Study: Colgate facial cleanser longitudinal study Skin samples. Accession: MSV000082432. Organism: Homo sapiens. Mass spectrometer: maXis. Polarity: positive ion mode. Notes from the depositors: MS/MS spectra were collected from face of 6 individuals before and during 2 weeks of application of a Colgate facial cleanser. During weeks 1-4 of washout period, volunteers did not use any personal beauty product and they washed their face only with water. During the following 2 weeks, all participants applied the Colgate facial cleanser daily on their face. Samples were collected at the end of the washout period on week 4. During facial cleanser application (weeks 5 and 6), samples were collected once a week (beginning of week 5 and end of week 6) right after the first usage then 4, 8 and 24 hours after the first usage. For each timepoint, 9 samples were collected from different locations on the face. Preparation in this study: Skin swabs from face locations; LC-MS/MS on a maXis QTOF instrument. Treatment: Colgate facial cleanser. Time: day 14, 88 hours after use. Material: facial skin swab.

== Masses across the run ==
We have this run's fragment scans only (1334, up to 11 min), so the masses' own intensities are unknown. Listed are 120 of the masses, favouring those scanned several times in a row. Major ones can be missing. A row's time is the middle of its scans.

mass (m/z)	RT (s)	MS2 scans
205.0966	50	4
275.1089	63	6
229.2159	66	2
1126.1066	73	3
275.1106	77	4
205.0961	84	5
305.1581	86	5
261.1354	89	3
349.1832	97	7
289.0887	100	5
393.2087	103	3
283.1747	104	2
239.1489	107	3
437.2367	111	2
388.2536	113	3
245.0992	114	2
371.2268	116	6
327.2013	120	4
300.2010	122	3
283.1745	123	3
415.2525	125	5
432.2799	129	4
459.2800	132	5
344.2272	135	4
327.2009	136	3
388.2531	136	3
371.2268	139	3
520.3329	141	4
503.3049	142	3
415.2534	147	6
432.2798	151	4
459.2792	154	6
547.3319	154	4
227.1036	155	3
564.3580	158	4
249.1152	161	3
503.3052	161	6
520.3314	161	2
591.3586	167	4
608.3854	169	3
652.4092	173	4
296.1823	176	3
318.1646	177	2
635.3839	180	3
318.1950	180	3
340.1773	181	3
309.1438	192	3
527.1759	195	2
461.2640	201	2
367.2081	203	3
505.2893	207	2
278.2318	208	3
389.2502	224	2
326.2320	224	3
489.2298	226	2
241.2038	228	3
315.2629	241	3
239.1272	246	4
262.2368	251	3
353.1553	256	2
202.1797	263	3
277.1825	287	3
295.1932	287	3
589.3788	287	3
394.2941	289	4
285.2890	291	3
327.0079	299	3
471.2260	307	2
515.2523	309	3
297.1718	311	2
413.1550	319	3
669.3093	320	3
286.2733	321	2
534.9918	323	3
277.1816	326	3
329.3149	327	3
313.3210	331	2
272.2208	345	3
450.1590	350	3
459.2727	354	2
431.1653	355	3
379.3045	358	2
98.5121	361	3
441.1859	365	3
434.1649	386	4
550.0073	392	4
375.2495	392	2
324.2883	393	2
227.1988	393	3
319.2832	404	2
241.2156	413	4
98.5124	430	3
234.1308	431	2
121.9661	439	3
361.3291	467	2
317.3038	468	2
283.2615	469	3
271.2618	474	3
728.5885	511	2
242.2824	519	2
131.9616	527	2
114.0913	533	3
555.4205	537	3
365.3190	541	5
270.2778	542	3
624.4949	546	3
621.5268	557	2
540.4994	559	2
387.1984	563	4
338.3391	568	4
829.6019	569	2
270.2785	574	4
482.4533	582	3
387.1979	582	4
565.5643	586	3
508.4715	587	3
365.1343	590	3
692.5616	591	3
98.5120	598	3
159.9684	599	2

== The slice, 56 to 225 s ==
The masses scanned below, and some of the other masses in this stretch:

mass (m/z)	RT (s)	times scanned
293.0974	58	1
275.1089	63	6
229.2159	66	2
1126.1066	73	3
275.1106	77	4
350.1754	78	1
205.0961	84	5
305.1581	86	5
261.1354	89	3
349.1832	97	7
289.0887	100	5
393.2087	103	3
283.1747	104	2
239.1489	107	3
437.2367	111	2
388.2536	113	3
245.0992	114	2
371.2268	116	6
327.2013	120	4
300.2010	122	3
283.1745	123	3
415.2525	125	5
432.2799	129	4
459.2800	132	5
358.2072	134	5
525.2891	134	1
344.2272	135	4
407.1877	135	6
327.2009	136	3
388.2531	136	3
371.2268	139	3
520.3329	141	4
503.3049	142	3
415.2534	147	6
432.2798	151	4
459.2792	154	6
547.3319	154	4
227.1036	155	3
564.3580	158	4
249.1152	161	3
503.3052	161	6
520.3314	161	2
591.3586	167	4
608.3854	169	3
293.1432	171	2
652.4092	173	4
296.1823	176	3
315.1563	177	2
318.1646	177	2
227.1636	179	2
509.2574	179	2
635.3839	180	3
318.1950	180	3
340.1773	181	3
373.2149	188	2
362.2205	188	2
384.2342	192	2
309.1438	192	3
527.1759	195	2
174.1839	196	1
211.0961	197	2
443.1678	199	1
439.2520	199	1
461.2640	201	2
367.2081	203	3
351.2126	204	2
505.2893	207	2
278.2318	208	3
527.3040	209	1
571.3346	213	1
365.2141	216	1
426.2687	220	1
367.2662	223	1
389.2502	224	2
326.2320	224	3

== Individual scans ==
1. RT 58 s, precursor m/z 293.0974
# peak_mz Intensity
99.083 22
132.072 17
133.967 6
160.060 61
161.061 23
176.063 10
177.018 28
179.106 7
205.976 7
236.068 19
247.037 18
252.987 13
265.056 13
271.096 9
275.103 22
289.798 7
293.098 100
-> Tentatively EDTA, O=C(O)CN(CCN(CC(=O)O)CC(=O)O)CC(=O)O (C10H16N2O8, [M+H]+).

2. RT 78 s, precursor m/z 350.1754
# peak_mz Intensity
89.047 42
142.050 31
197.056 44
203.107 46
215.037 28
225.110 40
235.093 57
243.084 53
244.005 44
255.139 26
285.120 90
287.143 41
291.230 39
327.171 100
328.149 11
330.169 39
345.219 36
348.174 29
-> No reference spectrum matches. No confident formula. Precursor loses HF to 330.169. Small ions: 142.050 C6H8NO3+.

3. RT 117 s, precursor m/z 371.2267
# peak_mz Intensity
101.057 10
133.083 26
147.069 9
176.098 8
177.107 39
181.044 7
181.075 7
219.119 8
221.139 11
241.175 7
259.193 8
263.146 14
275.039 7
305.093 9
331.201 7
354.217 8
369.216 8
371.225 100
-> Ion formula probably C16H35O9+.

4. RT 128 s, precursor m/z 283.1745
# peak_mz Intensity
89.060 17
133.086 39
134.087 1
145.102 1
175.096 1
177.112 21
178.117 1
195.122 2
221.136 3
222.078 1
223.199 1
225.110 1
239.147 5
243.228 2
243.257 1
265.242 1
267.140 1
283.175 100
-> C12H26O7, [M+H]+: Hexaethylene glycol or an isomer (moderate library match). OCCOCCOCCOCCOCCOCCO.
Peak assignments:
- 89.060: C4H9O2+ (loss of C8H18O5)
- 133.086: C6H13O3+ (loss of C6H14O4)
- 177.112: C8H17O4+ (loss of C4H10O3)
- 195.122: C8H19O5+ (loss of C4H8O2)
- 239.147: C10H23O6+ (loss of C2H4O)
- 283.175: precursor

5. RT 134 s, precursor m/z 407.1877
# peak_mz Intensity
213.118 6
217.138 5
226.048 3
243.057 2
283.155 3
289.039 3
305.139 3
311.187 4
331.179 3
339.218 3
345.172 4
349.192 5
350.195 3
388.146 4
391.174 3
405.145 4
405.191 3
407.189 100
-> [M+H]+ of C20H24F2N4O3, probably aldumastat, CC1CN(C(=O)CCC2(C3CC3)NC(=O)NC2=O)CCN1c1cc(F)cc(F)c1. (p = 0.72).
Candidates for C20H24F2N4O3 [M+H]+, with the chance of each:
- 0.72 aldumastat, CC1CN(C(=O)CCC2(C3CC3)NC(=O)NC2=O)CCN1c1cc(F)cc(F)c1
- 0.28 other
Peak assignments:
- 213.118: C11H15F2N2+ (loss of C9H10N2O3)
- 217.138: C15H18F+ (loss of C5H7FN4O3)
- 226.048: C13H8NO3+ (loss of C7H17F2N3)
- 407.189: precursor

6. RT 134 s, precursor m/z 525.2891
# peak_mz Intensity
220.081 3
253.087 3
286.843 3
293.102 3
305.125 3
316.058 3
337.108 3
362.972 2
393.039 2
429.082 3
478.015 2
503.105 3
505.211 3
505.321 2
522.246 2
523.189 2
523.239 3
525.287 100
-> Ion formula probably C22H46NaO12+. Another ion of the same compound would help confirm this.

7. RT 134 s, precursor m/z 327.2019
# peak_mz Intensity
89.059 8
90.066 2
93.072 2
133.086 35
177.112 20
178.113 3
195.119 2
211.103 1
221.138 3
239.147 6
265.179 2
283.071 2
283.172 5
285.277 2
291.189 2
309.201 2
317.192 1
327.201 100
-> Tentatively heptaethylene glycol, OCCOCCOCCOCCOCCOCCOCCO (C14H30O8, [M+H]+). This scan alone may not settle the call. (p = 0.57).
Candidates for C14H30O8 [M+H]+, with the chance of each:
- 0.57 heptaethylene glycol, OCCOCCOCCOCCOCCOCCOCCO
- 0.05 CCOC(O)COCCOCCOCCOCCOCCO
- 0.38 other
Peak assignments:
- 89.059: C4H9O2+
- 133.086: C6H13O3+ (loss of C8H18O5)
- 177.112: C8H17O4+ (loss of C6H14O4)
- 221.138: C10H21O5+ (loss of C4H10O3)
- 239.147: C10H23O6+ (loss of C4H8O2)
- 327.201: precursor

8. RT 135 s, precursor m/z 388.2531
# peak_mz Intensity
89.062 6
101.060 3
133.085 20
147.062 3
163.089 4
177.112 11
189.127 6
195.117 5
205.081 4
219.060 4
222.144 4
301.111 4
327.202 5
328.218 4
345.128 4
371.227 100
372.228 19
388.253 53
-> [M+NH4]+ of C16H34O9, probably Octaethylene glycol, OCCOCCOCCOCCOCCOCCOCCOCCO. (p = 0.86). Likely class: Organooxygen compounds.
Candidates for C16H34O9 [M+NH4]+, with the chance of each:
- 0.86 Octaethylene glycol, OCCOCCOCCOCCOCCOCCOCCOCCO
- 0.14 other
Peak assignments:
- 133.085: C6H13O3+
- 177.112: C8H17O4+
- 189.127: C13H17O+
- 195.117: C15H15+
- 327.202: C14H31O8+ (loss of C2H7NO)
- 371.227: C16H35O9+ (loss of NH3)
- 388.253: precursor

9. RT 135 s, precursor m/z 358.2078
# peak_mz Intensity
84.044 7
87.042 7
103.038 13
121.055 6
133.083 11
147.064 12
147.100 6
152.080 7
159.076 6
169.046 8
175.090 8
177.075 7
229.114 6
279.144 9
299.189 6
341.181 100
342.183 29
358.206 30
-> Ion formula probably C15H28N5O5+. (p = 0.60).
Peak assignments:
- 84.044: C4H6NO+
- 103.038: C4H7O3+
- 147.064: C6H11O4+
- 147.100: C7H15O3+
- 159.076: C6H11N2O3+ (loss of C9H17N3O2)
- 279.144: C13H19N4O3+
- 341.181: C15H25N4O5+ (loss of NH3)
- 358.206: precursor

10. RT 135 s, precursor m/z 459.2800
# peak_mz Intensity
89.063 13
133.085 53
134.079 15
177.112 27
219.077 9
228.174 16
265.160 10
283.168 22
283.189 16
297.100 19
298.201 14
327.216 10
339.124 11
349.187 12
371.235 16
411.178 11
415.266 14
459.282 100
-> [M+H]+ of C20H42O11, probably decaethylene glycol, OCCOCCOCCOCCOCCOCCOCCOCCOCCOCCO.

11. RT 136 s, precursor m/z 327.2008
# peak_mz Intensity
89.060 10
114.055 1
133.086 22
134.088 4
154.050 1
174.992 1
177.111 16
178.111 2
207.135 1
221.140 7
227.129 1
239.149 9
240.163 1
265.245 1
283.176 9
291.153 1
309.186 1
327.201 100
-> Ion formula C14H31O8+; adduct and structure open. May be an in-source fragment. (p = 1.00).
Peak assignments:
- 89.060: C4H9O2+
- 133.086: C6H13O3+ (loss of C8H18O5)
- 177.111: C8H17O4+ (loss of C6H14O4)
- 227.129: C12H19O4+
- 239.149: C10H23O6+ (loss of C4H8O2)
- 283.176: C12H27O7+ (loss of C2H4O)
- 327.201: precursor

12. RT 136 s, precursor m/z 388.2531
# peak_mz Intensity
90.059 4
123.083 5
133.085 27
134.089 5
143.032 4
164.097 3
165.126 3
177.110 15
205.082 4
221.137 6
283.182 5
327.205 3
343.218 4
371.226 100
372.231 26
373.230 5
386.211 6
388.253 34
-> Ion formula probably C20H35N3NaO3+. This scan alone may not settle the call.

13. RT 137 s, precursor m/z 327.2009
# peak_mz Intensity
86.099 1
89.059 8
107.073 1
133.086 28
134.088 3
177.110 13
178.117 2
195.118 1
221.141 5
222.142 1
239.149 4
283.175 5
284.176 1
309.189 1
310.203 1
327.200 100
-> Tentatively heptaethylene glycol, OCCOCCOCCOCCOCCOCCOCCO (C14H30O8, [M+H]+). This scan alone may not settle the call. (p = 0.57).
Candidates for C14H30O8 [M+H]+, with the chance of each:
- 0.57 heptaethylene glycol, OCCOCCOCCOCCOCCOCCOCCO
- 0.43 other
Peak assignments:
- 89.059: C4H9O2+
- 133.086: C6H13O3+ (loss of C8H18O5)
- 239.149: C10H23O6+ (loss of C4H8O2)
- 283.175: C12H27O7+ (loss of C2H4O)
- 309.189: C14H29O7+ (loss of H2O)
- 327.200: precursor

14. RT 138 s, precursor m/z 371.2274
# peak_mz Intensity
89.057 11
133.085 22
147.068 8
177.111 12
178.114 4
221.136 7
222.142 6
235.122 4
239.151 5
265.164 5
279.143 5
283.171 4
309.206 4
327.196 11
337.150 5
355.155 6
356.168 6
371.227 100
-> Comes out with scan 8, and together they fit one molecule, C16H34O9, as [M+NH4]+ there and [M+H]+ here. So this ion is probably C16H35O9+.

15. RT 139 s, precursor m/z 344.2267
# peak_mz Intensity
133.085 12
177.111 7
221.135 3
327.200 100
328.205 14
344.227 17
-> Elutes with scan 7, and the two masses fit one molecule, C14H30O8, as [M+H]+ there and [M+NH4]+ here. Best structure, with high confidence: heptaethylene glycol, OCCOCCOCCOCCOCCOCCOCCO (C14H30O8, [M+NH4]+). (p = 0.97).
Candidates for C14H30O8 [M+NH4]+, with the chance of each:
- 0.97 heptaethylene glycol, OCCOCCOCCOCCOCCOCCOCCO
- 0.03 other
Peak assignments:
- 133.085: C6H13O3+
- 177.111: C8H17O4+
- 327.200: C14H31O8+ (loss of NH3)
- 344.227: precursor

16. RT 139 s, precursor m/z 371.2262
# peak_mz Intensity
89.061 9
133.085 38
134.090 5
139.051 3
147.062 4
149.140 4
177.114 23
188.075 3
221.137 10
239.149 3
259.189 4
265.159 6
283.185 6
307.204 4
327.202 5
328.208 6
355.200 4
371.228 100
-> Comes out with scan 8, and together they fit one molecule, C16H34O9, as [M+NH4]+ there and [M+H]+ here. That would make the ion C16H35O9+.
Peak assignments:
- 89.061: C4H9O2+
- 133.085: C6H13O3+
- 221.137: C10H21O5+ (loss of C6H14O4)
- 239.149: C10H23O6+ (loss of C6H12O3)
- 259.189: C14H27O4+
- 327.202: C14H31O8+ (loss of C2H4O)
- 371.228: precursor

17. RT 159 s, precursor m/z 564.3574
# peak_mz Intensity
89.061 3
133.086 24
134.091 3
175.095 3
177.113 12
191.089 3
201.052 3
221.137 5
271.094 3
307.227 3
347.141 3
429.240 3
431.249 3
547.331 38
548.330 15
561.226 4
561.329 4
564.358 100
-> Ion formula C24H54NO13+; adduct and structure open. (p = 0.98).
Peak assignments:
- 133.086: C6H13O3+
- 177.113: C8H17O4+
- 221.137: C10H21O5+
- 271.094: C16H15O4+
- 307.227: C19H31O3+
- 431.249: C18H39O11+ (loss of C6H15NO2)
- 547.331: C24H51O13+ (loss of NH3)
- 548.330: C23H50NO13+ (loss of CH4)
- 564.358: precursor

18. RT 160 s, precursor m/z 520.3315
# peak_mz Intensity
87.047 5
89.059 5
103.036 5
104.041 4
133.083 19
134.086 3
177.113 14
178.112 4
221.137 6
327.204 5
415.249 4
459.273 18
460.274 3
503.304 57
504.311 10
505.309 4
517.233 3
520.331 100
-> [M+NH4]+ of C22H46O12, probably undecaethylene glycol, OCCOCCOCCOCCOCCOCCOCCOCCOCCOCCOCCO. This scan alone may not settle the call. (p = 0.87).
Candidates for C22H46O12 [M+NH4]+, with the chance of each:
- 0.87 undecaethylene glycol, OCCOCCOCCOCCOCCOCCOCCOCCOCCOCCOCCO
- 0.13 other
Peak assignments:
- 89.059: C4H9O2+
- 177.113: C8H17O4+
- 221.137: C10H21O5+
- 503.304: C22H47O12+ (loss of NH3)
- 520.331: precursor

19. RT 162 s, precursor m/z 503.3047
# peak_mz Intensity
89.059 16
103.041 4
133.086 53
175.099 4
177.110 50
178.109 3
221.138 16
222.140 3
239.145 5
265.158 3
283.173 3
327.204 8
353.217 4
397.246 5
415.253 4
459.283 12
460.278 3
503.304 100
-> Elutes with scan 18, and together they fit one molecule, C22H46O12, as [M+NH4]+ there and [M+H]+ here. So this ion is probably C22H47O12+.
Peak assignments:
- 89.059: C4H9O2+
- 133.086: C6H13O3+
- 177.110: C8H17O4+
- 221.138: C10H21O5+
- 265.158: C19H21O+
- 283.173: C12H27O7+
- 353.217: C16H33O8+ (loss of C6H14O4)
- 415.253: C18H39O10+ (loss of C4H8O2)
- 459.283: C20H43O11+ (loss of C2H4O)
- 503.304: precursor

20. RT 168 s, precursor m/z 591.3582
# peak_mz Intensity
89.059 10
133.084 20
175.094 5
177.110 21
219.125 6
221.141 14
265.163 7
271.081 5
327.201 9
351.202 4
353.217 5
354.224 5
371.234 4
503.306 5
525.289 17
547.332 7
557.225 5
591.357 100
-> [M+H]+ of C26H54O14, probably HO-PEG13-OH, OCCOCCOCCOCCOCCOCCOCCOCCOCCOCCOCCOCCOCCO. (p = 0.83).
Candidates for C26H54O14 [M+H]+, with the chance of each:
- 0.83 HO-PEG13-OH, OCCOCCOCCOCCOCCOCCOCCOCCOCCOCCOCCOCCOCCO
- 0.17 other
Peak assignments:
- 89.059: C4H9O2+
- 177.110: C8H17O4+
- 265.163: C12H25O6+
- 271.081: C12H15O7+
- 327.201: C14H31O8+
- 353.217: C16H33O8+
- 503.306: C22H47O12+ (loss of C4H8O2)
- 525.289: C24H45O12+
- 547.332: C24H51O13+ (loss of C2H4O)
- 591.357: precursor

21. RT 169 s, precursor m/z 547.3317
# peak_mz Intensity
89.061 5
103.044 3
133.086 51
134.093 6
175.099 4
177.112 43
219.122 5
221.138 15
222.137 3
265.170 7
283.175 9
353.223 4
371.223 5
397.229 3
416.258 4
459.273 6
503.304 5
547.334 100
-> Tentatively dodecaethylene glycol, OCCOCCOCCOCCOCCOCCOCCOCCOCCOCCOCCOCCO (C24H50O13, [M+H]+). (p = 0.67). Likely class: Organooxygen compounds.
Candidates for C24H50O13 [M+H]+, with the chance of each:
- 0.67 dodecaethylene glycol, OCCOCCOCCOCCOCCOCCOCCOCCOCCOCCOCCOCCO
- 0.33 other
Peak assignments:
- 89.061: C4H9O2+
- 133.086: C6H13O3+
- 177.112: C8H17O4+
- 219.122: C10H19O5+
- 221.138: C10H21O5+
- 283.175: C12H27O7+
- 503.304: C22H47O12+ (loss of C2H4O)
- 547.334: precursor

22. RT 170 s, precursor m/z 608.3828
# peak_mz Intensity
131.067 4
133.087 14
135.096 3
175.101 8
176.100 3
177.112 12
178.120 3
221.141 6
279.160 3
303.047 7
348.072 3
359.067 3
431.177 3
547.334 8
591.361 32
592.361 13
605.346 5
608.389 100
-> Appears at about the same time as scan 20, and the two masses fit one molecule, C26H54O14, as [M+H]+ there and [M+NH4]+ here. That would make the ion C26H58NO14+.
Peak assignments:
- 177.112: C8H17O4+
- 279.160: C16H23O4+
- 547.334: C24H51O13+ (loss of C2H7NO)
- 591.361: C26H55O14+ (loss of NH3)
- 608.389: precursor

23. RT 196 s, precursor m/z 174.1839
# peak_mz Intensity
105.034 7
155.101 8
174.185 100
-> Ion formula probably C10H24NO+. This scan alone may not settle the call.

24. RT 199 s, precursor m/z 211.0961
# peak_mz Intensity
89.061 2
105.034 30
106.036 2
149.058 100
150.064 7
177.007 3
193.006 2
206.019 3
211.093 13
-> [M+H]+ of C11H14O4, probably 2-(2-Hydroxyethoxy)ethyl benzoate, O=C(OCCOCCO)c1ccccc1. (p = 0.75).
Candidates for C11H14O4 [M+H]+, with the chance of each:
- 0.75 2-(2-Hydroxyethoxy)ethyl benzoate, O=C(OCCOCCO)c1ccccc1
- 0.25 other
Peak assignments:
- 105.034: C7H5O+ benzoyl
- 149.058: C9H9O2+ (loss of C2H6O2)

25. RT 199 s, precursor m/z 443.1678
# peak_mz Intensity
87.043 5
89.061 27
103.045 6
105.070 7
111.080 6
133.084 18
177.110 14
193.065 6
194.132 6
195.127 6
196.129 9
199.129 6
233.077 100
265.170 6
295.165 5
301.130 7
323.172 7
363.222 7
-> Appears at about the same time as scan 24, and together they fit one molecule, C11H14O4, as [M+H]+ there and [2M+Na]+ here. The ion is then C22H28NaO8+.
Peak assignments:
- 87.043: C4H7O2+
- 105.070: C8H9+
- 111.080: C7H11O+
- 193.065: C14H9O+
- 199.129: C9H20NaO3+
- 233.077: C11H14NaO4+
- 295.165: C18H24NaO2+ (loss of C4H4O6)
- 301.130: C14H21O7+ (loss of C8H7NaO)

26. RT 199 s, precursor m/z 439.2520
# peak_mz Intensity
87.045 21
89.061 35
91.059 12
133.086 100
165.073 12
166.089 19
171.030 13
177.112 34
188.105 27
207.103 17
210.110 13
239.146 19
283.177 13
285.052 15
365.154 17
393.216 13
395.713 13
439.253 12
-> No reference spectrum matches. No confident formula. Small ions: 87.045 C4H7O2+.

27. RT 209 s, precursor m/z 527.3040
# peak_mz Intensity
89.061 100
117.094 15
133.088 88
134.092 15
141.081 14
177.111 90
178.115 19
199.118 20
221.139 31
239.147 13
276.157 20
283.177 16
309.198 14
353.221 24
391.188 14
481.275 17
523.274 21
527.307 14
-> Ion formula probably C24H47O12+. This scan alone may not settle the call. Some main peaks are unassigned, so the spectrum may be mixed.

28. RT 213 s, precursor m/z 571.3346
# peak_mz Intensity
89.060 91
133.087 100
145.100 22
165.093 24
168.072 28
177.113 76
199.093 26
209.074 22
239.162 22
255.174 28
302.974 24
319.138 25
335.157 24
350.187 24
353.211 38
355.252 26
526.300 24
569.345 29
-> Ion formula probably C26H51O13+. This scan alone may not settle the call.

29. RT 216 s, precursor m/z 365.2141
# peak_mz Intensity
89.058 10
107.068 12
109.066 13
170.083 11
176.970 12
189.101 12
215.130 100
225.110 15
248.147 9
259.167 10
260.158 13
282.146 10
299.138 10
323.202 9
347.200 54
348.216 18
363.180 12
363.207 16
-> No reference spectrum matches. No confident formula. Small ions: 89.058 C4H9O2+.

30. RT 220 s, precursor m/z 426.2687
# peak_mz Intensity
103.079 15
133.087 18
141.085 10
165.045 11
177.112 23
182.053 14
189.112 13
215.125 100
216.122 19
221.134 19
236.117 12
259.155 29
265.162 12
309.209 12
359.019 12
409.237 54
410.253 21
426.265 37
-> Ion formula probably C19H40NO9+. Another ion of the same compound would help confirm this.

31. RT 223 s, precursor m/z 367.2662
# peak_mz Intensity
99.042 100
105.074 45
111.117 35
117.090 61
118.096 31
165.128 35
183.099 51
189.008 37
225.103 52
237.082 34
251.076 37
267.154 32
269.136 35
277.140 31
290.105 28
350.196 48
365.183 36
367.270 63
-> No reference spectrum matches. No confident formula. Small ions: 165.128 C11H17O+, 111.117 C8H15+.

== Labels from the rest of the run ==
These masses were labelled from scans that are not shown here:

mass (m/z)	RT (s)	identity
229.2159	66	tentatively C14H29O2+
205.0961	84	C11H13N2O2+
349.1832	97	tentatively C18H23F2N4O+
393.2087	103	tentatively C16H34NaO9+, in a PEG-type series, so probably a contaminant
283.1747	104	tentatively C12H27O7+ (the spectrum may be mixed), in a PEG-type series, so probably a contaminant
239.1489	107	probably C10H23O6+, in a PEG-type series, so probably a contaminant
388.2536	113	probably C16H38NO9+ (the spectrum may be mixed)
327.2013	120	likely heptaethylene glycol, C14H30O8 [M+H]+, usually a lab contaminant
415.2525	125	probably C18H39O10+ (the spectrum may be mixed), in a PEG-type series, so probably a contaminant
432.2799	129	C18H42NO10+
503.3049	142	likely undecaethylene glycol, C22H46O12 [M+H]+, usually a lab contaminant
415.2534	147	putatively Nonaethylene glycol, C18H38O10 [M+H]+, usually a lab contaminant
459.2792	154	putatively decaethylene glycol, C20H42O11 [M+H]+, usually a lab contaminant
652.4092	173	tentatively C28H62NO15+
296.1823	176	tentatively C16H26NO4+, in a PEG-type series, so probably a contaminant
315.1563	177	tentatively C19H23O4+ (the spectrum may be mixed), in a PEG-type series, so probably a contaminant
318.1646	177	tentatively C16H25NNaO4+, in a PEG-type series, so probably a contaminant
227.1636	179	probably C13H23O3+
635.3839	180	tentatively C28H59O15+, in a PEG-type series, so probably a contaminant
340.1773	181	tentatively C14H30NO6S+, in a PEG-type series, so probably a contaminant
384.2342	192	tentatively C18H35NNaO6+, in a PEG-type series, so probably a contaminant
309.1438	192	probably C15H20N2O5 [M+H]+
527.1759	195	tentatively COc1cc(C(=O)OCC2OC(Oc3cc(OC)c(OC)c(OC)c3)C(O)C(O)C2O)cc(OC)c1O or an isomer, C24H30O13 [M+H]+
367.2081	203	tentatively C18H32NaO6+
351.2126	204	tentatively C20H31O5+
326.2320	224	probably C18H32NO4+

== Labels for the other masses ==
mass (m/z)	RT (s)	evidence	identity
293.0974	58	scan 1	tentatively EDTA, C10H16N2O8 [M+H]+, usually a lab contaminant
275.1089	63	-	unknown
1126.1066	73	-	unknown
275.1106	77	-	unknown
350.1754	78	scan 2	unknown
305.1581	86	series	probably an ethoxylated polymer, in a series with steps of C2H4O
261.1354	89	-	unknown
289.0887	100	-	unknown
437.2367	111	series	probably an ethoxylated polymer, in a series with steps of C2H4O
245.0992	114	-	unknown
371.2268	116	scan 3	tentatively C16H35O9+, in a PEG-type series, so probably a contaminant
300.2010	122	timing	probably [M+NH4]+ of the molecule that gives 283.1745 (tentatively Hexaethylene glycol or an isomer), usually a lab contaminant
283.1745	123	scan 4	tentatively Hexaethylene glycol or an isomer, C12H26O7 [M+H]+, usually a lab contaminant
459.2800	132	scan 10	likely decaethylene glycol, C20H42O11 [M+H]+, usually a lab contaminant
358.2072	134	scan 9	tentatively C15H28N5O5+
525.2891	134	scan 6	tentatively C22H46NaO12+, in a PEG-type series, so probably a contaminant
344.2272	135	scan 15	heptaethylene glycol, C14H30O8 [M+NH4]+, usually a lab contaminant
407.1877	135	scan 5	likely aldumastat, C20H24F2N4O3 [M+H]+
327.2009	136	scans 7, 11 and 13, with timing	probably [M+H]+ of the molecule that gives 344.2272 (heptaethylene glycol), usually a lab contaminant
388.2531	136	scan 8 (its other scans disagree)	likely Octaethylene glycol, C16H34O9 [M+NH4]+, usually a lab contaminant
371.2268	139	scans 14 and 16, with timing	probably [M+H]+ of the molecule that gives 388.2531 (likely Octaethylene glycol), usually a lab contaminant
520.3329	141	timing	probably [M+NH4]+ of the molecule that gives 503.3049 (likely undecaethylene glycol), usually a lab contaminant
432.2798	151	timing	probably [M+NH4]+ of the molecule that gives 415.2534 (putatively Nonaethylene glycol), usually a lab contaminant
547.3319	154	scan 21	tentatively dodecaethylene glycol, C24H50O13 [M+H]+, usually a lab contaminant
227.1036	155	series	probably an ethoxylated polymer, in a series with steps of C2H4O
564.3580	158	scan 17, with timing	probably [M+NH4]+ of the molecule that gives 547.3319 (tentatively dodecaethylene glycol), usually a lab contaminant
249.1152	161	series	probably an ethoxylated polymer, in a series with steps of C2H4O
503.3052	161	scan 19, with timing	probably [M+H]+ of the molecule that gives 520.3314 (likely undecaethylene glycol), usually a lab contaminant
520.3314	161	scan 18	likely undecaethylene glycol, C22H46O12 [M+NH4]+, usually a lab contaminant
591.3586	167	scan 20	likely HO-PEG13-OH, C26H54O14 [M+H]+, usually a lab contaminant
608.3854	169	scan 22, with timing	probably [M+NH4]+ of the molecule that gives 591.3586 (likely HO-PEG13-OH), usually a lab contaminant
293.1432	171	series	probably an ethoxylated polymer, in a series with steps of C2H4O
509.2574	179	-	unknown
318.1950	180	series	probably an ethoxylated polymer, in a series with steps of C2H4O
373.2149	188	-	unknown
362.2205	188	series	probably an ethoxylated polymer, in a series with steps of C2H4O
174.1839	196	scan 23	tentatively C10H24NO+
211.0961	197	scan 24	likely 2-(2-Hydroxyethoxy)ethyl benzoate, C11H14O4 [M+H]+, usually a lab contaminant
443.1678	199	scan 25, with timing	probably [2M+Na]+ of the molecule that gives 211.0961 (likely 2-(2-Hydroxyethoxy)ethyl benzoate), usually a lab contaminant
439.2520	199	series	probably an ethoxylated polymer, in a series with steps of C2H4O
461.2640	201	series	probably an ethoxylated polymer, in a series with steps of C2H4O
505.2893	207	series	probably an ethoxylated polymer, in a series with steps of C2H4O
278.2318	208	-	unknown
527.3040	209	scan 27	tentatively C24H47O12+ (the spectrum may be mixed), in a PEG-type series, so probably a contaminant
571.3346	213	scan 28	tentatively C26H51O13+
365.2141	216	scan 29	unknown
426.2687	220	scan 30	tentatively C19H40NO9+
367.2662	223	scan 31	unknown
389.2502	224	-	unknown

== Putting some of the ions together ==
- At 123 s, 2 masses probably come from one molecule, tentatively Hexaethylene glycol or an isomer (C12H26O7), usually a lab contaminant: 283.1745 [M+H]+ and 300.2010 [M+NH4]+.
- At 135 s, 2 masses probably come from one molecule, heptaethylene glycol (C14H30O8), usually a lab contaminant: 344.2272 [M+NH4]+ and 327.2009 [M+H]+.
- At 136 s, 2 masses probably come from one molecule, likely Octaethylene glycol (C16H34O9), usually a lab contaminant: 388.2531 [M+NH4]+ and 371.2268 [M+H]+.
- At 142 s, 2 masses probably come from one molecule, likely undecaethylene glycol (C22H46O12), usually a lab contaminant: 503.3049 [M+H]+ and 520.3329 [M+NH4]+.
- At 147 s, 2 masses probably come from one molecule, putatively Nonaethylene glycol (C18H38O10), usually a lab contaminant: 415.2534 [M+H]+ and 432.2798 [M+NH4]+.
- At 154 s, 2 masses probably come from one molecule, tentatively dodecaethylene glycol (C24H50O13), usually a lab contaminant: 547.3319 [M+H]+ and 564.3580 [M+NH4]+.
- At 161 s, 2 masses probably come from one molecule, likely undecaethylene glycol (C22H46O12), usually a lab contaminant: 520.3314 [M+NH4]+ and 503.3052 [M+H]+.
- At 167 s, 2 masses probably come from one molecule, likely HO-PEG13-OH (C26H54O14), usually a lab contaminant: 591.3586 [M+H]+ and 608.3854 [M+NH4]+.
- At 197 s, 2 masses probably come from one molecule, likely 2-(2-Hydroxyethoxy)ethyl benzoate (C11H14O4), usually a lab contaminant: 211.0961 [M+H]+ and 443.1678 [2M+Na]+.